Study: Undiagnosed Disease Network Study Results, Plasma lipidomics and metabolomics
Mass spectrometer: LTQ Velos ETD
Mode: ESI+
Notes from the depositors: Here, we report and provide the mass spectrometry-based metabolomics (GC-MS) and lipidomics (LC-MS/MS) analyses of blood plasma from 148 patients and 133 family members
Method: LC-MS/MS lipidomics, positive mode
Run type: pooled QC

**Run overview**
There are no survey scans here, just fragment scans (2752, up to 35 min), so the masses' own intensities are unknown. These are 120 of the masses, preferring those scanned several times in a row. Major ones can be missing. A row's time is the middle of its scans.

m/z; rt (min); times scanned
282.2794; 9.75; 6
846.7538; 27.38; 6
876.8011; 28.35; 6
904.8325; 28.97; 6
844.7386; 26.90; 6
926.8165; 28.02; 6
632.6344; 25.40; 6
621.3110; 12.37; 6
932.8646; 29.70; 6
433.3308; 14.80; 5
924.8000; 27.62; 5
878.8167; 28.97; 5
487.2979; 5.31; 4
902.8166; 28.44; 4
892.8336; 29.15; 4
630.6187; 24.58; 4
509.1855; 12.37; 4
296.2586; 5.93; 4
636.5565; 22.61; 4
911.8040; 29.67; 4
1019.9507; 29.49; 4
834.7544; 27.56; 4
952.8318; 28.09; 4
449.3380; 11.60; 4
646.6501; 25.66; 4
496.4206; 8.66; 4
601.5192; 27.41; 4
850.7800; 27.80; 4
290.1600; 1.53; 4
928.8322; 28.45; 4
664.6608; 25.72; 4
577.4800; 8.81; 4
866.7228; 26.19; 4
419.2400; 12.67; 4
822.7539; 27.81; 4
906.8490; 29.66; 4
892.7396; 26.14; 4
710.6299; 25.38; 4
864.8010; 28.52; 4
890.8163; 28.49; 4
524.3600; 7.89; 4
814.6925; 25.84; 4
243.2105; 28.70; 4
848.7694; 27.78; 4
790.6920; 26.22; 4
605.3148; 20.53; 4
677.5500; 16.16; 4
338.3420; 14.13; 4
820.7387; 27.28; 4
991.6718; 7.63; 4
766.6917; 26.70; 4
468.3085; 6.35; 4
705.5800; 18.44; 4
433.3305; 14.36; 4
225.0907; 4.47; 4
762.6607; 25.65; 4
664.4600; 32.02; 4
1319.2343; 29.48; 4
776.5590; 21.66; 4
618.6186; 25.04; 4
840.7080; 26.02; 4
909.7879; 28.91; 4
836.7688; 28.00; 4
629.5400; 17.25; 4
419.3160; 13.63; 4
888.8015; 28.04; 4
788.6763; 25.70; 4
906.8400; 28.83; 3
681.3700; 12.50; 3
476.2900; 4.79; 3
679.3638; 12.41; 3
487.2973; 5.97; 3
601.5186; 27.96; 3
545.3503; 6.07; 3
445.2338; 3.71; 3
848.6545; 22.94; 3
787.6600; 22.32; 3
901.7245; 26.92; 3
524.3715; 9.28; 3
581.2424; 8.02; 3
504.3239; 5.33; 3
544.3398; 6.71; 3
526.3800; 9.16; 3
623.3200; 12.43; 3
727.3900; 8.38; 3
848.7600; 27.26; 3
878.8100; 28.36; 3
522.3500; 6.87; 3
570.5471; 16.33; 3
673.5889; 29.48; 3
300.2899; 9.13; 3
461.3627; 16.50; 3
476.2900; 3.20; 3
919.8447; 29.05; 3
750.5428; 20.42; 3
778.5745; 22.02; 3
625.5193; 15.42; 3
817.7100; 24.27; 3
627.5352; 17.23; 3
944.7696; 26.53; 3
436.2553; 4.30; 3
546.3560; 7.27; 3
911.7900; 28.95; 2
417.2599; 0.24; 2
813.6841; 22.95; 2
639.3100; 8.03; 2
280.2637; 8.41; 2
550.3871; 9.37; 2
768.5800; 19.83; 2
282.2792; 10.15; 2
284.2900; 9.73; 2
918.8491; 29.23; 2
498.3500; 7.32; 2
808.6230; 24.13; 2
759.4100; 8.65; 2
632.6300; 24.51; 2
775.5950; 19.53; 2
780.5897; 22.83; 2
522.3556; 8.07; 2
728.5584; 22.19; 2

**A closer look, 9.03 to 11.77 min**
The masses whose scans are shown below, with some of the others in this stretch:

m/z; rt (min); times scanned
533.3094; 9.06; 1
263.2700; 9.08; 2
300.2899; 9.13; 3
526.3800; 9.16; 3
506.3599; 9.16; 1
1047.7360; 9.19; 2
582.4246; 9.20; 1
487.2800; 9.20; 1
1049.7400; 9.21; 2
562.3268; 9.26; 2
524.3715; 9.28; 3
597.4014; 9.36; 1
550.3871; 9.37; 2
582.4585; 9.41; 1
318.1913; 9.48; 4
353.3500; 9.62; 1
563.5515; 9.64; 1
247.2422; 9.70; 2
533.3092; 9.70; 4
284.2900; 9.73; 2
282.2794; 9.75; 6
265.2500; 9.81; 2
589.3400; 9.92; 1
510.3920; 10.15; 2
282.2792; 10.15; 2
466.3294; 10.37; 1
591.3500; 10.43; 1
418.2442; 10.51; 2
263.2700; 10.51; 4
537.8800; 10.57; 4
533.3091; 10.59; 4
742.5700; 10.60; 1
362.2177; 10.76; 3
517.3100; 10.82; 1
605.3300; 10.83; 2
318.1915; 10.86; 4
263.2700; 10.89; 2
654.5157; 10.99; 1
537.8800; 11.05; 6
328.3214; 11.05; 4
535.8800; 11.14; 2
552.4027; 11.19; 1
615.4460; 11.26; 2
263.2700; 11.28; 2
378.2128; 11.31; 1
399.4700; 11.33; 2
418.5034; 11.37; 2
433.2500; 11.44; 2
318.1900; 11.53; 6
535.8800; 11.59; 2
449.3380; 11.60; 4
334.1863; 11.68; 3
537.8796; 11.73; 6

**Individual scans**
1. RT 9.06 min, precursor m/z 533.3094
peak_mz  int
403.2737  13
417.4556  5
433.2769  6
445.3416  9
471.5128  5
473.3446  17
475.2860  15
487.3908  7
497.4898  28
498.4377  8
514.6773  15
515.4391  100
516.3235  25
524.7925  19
Ion formula probably C30H45O8+. This scan alone may not settle the call.

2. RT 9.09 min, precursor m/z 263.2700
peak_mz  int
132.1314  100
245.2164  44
Ion formula probably C14H35N2O2+. This scan alone may not settle the call. Much of the strong signal is not assigned to this ion.

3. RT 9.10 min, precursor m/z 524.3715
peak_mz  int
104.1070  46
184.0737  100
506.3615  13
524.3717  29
[M+H]+ of LPC 18:0, C26H54NO7P (rule-based lipid annotation).
Peak formulas, by exact mass: 104.1070 C5H14NO+; 184.0737 C5H15NO4P+; 506.3615 C26H53NO6P+ loss of H2O; 524.3717 precursor

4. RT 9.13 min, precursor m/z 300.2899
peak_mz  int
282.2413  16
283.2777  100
Ion formula C18H38NO2+; adduct and structure open. Much of the strong signal is not assigned to this ion.

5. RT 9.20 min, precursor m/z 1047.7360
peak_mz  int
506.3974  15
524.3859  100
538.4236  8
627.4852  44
Ion formula C52H109N2O14P2+; adduct and structure open. This scan alone may not settle the call. Much of the strong signal is not assigned to this ion.

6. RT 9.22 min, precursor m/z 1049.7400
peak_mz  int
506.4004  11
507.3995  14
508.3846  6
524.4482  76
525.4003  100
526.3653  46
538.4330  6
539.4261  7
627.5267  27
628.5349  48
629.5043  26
Ion formula C52H109N2O14P2+; adduct and structure open. What was isolated is the M+2 isotope of that ion.

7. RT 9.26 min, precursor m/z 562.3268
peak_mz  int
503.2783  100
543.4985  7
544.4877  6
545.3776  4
Elutes with scan 3, and together they fit one molecule, C26H54NO7P, as [M+H]+ there and [M+K]+ here. Tentatively the lipid LPC 18:0 (C26H54NO7P, [M+K]+). This scan alone may not settle the call.

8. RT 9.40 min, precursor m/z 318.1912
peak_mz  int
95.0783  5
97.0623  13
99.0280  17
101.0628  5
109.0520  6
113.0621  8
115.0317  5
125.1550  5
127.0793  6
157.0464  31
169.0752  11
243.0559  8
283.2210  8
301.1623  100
Ion formula C15H28NO6+; adduct and structure open. This scan alone may not settle the call.

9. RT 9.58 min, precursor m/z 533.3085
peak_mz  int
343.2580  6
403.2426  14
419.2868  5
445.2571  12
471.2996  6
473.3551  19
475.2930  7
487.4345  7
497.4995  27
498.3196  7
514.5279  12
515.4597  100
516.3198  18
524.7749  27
Ion formula probably C30H45O8+. This scan alone may not settle the call.

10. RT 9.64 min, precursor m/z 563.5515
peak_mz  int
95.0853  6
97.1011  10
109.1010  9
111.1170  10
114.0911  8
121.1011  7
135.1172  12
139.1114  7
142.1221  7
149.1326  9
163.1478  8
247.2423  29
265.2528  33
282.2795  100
Ion formula C36H71N2O2+; adduct and structure open. Likely class: Fatty Acyls.
Peak formulas, by exact mass: 95.0853 C7H11+; 97.1011 C7H13+; 109.1010 C8H13+; 111.1170 C8H15+; 114.0911 C6H12NO+; 121.1011 C9H13+; 135.1172 C10H15+; 139.1114 C9H15O+; 142.1221 C8H16NO+; 149.1326 C11H17+; 163.1478 C12H19+; 247.2423 C18H31+; 265.2528 C18H33O+; 282.2795 C18H36NO+

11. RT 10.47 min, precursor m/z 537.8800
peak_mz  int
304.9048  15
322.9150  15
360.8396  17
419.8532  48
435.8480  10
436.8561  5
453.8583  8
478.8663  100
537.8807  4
Reads as inorganic or metal-containing ion.

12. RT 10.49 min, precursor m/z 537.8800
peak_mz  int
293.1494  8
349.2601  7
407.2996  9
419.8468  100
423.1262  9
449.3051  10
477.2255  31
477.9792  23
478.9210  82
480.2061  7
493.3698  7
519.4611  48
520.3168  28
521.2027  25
Reads as inorganic or metal-containing ion. This scan alone may not settle the call.

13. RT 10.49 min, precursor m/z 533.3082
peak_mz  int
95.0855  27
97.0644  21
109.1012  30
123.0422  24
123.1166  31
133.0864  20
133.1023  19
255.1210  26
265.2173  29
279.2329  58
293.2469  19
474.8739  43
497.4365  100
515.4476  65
Ion formula probably C30H45O8+. This scan alone may not settle the call.

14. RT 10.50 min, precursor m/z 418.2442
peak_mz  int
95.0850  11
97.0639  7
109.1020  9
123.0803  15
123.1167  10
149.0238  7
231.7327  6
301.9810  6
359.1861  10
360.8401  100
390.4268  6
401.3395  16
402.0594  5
Low-mass fragments fit 123.1167 C9H15+, 123.0803 C8H11O+, 95.0850 C7H11+.

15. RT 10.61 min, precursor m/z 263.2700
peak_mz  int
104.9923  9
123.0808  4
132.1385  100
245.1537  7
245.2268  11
Ion formula probably C14H35N2O2+.
Peak formulas, by exact mass: 132.1385 C7H18NO+

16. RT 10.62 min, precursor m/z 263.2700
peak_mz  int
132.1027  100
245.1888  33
Ion formula probably C14H35N2O2+. This scan alone may not settle the call.
Peak formulas, by exact mass: 132.1027 C6H14NO2+

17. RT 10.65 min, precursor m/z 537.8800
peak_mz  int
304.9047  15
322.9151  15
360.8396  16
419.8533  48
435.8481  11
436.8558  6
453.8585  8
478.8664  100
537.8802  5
Reads as inorganic or metal-containing ion.

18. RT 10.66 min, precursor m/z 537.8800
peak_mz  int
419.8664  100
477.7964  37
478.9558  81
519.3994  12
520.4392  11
Reads as inorganic or metal-containing ion. This scan alone may not settle the call.

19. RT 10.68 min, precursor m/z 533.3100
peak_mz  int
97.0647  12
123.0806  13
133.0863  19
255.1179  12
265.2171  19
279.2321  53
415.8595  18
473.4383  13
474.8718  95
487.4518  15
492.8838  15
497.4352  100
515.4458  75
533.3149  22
Ion formula probably C30H45O8+. This scan alone may not settle the call.

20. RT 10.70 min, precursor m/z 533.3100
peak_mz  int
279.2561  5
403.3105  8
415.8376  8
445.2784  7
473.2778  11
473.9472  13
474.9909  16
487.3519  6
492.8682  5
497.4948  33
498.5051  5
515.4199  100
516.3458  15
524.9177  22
Ion formula probably C30H45O8+. This scan alone may not settle the call. Much of the strong signal is not assigned to this ion.

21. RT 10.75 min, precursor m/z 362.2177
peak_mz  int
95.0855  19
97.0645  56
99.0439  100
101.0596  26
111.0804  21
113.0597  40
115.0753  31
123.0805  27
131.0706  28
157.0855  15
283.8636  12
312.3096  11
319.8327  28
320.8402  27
Likely formula C17H28O7 ([M+NH4]+, ion C17H32NO7+). This scan alone may not settle the call.
Peak formulas, by exact mass: 95.0855 C7H11+; 97.0645 C6H9O+; 99.0439 C5H7O2+; 101.0596 C5H9O2+; 111.0804 C7H11O+; 113.0597 C6H9O2+; 115.0753 C6H11O2+; 123.0805 C8H11O+; 131.0706 C6H11O3+; 157.0855 C8H13O3+

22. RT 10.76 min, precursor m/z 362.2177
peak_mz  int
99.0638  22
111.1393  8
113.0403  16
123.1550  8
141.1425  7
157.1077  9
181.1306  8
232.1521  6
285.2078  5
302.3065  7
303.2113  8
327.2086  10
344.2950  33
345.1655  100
Ion formula probably C17H32NO7+. This scan alone may not settle the call.

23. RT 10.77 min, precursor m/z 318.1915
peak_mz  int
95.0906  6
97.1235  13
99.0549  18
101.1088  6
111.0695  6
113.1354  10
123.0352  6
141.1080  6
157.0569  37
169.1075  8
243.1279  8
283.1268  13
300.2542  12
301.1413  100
Ion formula C15H28NO6+; adduct and structure open. This scan alone may not settle the call. Much of the strong signal is not assigned to this ion.

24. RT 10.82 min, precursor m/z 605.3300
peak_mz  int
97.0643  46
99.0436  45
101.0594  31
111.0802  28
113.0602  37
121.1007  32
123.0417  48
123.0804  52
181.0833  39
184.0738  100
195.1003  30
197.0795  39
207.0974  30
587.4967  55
Low-mass fragments fit 123.0804 C8H11O+, 121.1007 C9H13+, 113.0602 C6H9O2+, 111.0802 C7H11O+, 101.0594 C5H9O2+.

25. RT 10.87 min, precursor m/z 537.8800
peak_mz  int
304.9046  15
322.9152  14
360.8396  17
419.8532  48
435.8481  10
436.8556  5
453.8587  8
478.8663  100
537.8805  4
Reads as inorganic or metal-containing ion.

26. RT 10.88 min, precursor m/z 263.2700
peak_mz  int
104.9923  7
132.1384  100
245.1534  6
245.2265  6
Ion formula probably C14H35N2O2+.
Peak formulas, by exact mass: 132.1384 C7H18NO+

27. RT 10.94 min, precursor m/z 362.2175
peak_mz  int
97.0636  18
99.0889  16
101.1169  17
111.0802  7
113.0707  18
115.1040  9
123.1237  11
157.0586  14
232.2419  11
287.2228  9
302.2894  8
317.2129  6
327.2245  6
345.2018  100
Ion formula C17H32NO7+; adduct and structure open. This scan alone may not settle the call.

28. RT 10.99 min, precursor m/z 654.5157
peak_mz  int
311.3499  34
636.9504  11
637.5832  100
Reads as inorganic or metal-containing ion.

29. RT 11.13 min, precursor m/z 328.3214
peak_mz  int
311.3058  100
Ion formula C20H42NO2+; adduct and structure open. Much of the strong signal is not assigned to this ion.

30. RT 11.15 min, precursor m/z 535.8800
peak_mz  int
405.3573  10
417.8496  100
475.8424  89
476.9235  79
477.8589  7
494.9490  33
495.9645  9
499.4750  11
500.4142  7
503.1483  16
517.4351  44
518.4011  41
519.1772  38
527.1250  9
Reads as inorganic or metal-containing ion. This scan alone may not settle the call.

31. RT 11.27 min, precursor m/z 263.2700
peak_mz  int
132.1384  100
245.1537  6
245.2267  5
Ion formula probably C14H35N2O2+.
Peak formulas, by exact mass: 132.1384 C7H18NO+

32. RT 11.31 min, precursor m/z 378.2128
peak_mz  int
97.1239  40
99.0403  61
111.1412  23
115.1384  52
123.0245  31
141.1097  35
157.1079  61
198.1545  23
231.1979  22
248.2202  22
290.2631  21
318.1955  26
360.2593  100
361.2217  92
Low-mass fragments fit 157.1079 C6H13N4O+.

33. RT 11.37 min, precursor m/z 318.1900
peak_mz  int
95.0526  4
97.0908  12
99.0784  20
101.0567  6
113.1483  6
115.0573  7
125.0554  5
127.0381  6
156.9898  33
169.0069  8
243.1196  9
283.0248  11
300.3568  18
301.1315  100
Ion formula C15H28NO6+; adduct and structure open. This scan alone may not settle the call. Much of the strong signal is not assigned to this ion.

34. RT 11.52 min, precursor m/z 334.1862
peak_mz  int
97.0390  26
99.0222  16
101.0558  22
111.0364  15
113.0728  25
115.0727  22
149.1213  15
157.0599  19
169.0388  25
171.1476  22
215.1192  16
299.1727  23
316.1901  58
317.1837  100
Ion formula C15H28NO7+; adduct and structure open. This scan alone may not settle the call.

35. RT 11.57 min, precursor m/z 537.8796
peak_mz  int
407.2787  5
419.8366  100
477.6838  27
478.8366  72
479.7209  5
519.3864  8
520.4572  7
Reads as inorganic or metal-containing ion. This scan alone may not settle the call.

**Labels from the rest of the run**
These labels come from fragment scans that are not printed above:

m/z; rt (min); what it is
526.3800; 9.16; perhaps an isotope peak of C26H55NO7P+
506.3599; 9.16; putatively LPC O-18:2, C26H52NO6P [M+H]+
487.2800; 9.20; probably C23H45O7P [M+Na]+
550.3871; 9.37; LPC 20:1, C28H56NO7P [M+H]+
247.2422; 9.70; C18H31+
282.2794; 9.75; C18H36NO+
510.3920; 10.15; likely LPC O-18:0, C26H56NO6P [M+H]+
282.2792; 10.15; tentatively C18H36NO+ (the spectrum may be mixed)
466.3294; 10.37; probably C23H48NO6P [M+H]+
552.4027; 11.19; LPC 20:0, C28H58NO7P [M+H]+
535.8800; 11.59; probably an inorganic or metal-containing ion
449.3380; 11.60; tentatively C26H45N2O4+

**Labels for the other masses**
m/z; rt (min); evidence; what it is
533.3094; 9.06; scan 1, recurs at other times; tentatively C30H45O8+ (perhaps background, or a peak's tail)
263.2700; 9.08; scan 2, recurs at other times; tentatively C14H35N2O2+ (the spectrum may be mixed) (perhaps background, or a peak's tail)
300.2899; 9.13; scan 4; probably C18H38NO2+ (the spectrum may be mixed)
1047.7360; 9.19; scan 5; probably C52H109N2O14P2+ (the spectrum may be mixed)
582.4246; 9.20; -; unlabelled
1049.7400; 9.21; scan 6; perhaps an isotope peak of C52H109N2O14P2+
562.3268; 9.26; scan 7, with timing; probably [M+K]+ of the molecule that gives 524.3715 (LPC 18:0)
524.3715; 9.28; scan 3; LPC 18:0, C26H54NO7P [M+H]+
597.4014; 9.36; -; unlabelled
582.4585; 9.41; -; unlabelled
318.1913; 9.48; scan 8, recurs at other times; probably C15H28NO6+ (perhaps background, or a peak's tail)
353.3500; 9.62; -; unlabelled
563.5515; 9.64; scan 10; C36H71N2O2+
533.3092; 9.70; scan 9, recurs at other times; tentatively C30H45O8+ (perhaps background, or a peak's tail)
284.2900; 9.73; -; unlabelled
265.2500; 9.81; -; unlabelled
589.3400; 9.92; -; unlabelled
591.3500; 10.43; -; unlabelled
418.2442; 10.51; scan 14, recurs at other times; unlabelled (perhaps background, or a peak's tail)
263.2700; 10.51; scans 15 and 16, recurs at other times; tentatively C14H35N2O2+ (perhaps background, or a peak's tail)
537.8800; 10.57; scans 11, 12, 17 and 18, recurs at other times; probably an inorganic or metal-containing ion (perhaps background, or a peak's tail)
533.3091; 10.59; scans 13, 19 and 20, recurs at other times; tentatively C30H45O8+ (perhaps background, or a peak's tail)
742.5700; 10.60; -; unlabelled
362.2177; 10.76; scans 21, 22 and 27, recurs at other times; probably C17H28O7 [M+NH4]+ (perhaps background, or a peak's tail)
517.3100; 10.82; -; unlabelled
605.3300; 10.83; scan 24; unlabelled
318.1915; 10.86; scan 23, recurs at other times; probably C15H28NO6+ (the spectrum may be mixed) (perhaps background, or a peak's tail)
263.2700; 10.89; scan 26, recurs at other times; tentatively C14H35N2O2+ (perhaps background, or a peak's tail)
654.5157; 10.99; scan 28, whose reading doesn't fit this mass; unlabelled
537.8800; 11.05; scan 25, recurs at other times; probably an inorganic or metal-containing ion (perhaps background, or a peak's tail)
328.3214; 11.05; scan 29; probably C20H42NO2+ (the spectrum may be mixed)
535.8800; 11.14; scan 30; probably an inorganic or metal-containing ion
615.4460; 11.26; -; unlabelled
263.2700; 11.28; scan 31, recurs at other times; tentatively C14H35N2O2+ (perhaps background, or a peak's tail)
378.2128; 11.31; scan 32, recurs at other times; unlabelled (perhaps background, or a peak's tail)
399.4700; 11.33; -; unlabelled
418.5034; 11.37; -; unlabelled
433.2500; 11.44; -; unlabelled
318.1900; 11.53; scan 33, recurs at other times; probably C15H28NO6+ (the spectrum may be mixed) (perhaps background, or a peak's tail)
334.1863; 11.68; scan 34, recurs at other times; probably C15H28NO7+ (perhaps background, or a peak's tail)
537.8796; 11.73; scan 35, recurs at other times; probably an inorganic or metal-containing ion (perhaps background, or a peak's tail)

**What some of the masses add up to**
- At 9.28 min, 2 masses probably come from one molecule, LPC 18:0 (C26H54NO7P): 524.3715 [M+H]+ and 562.3268 [M+K]+.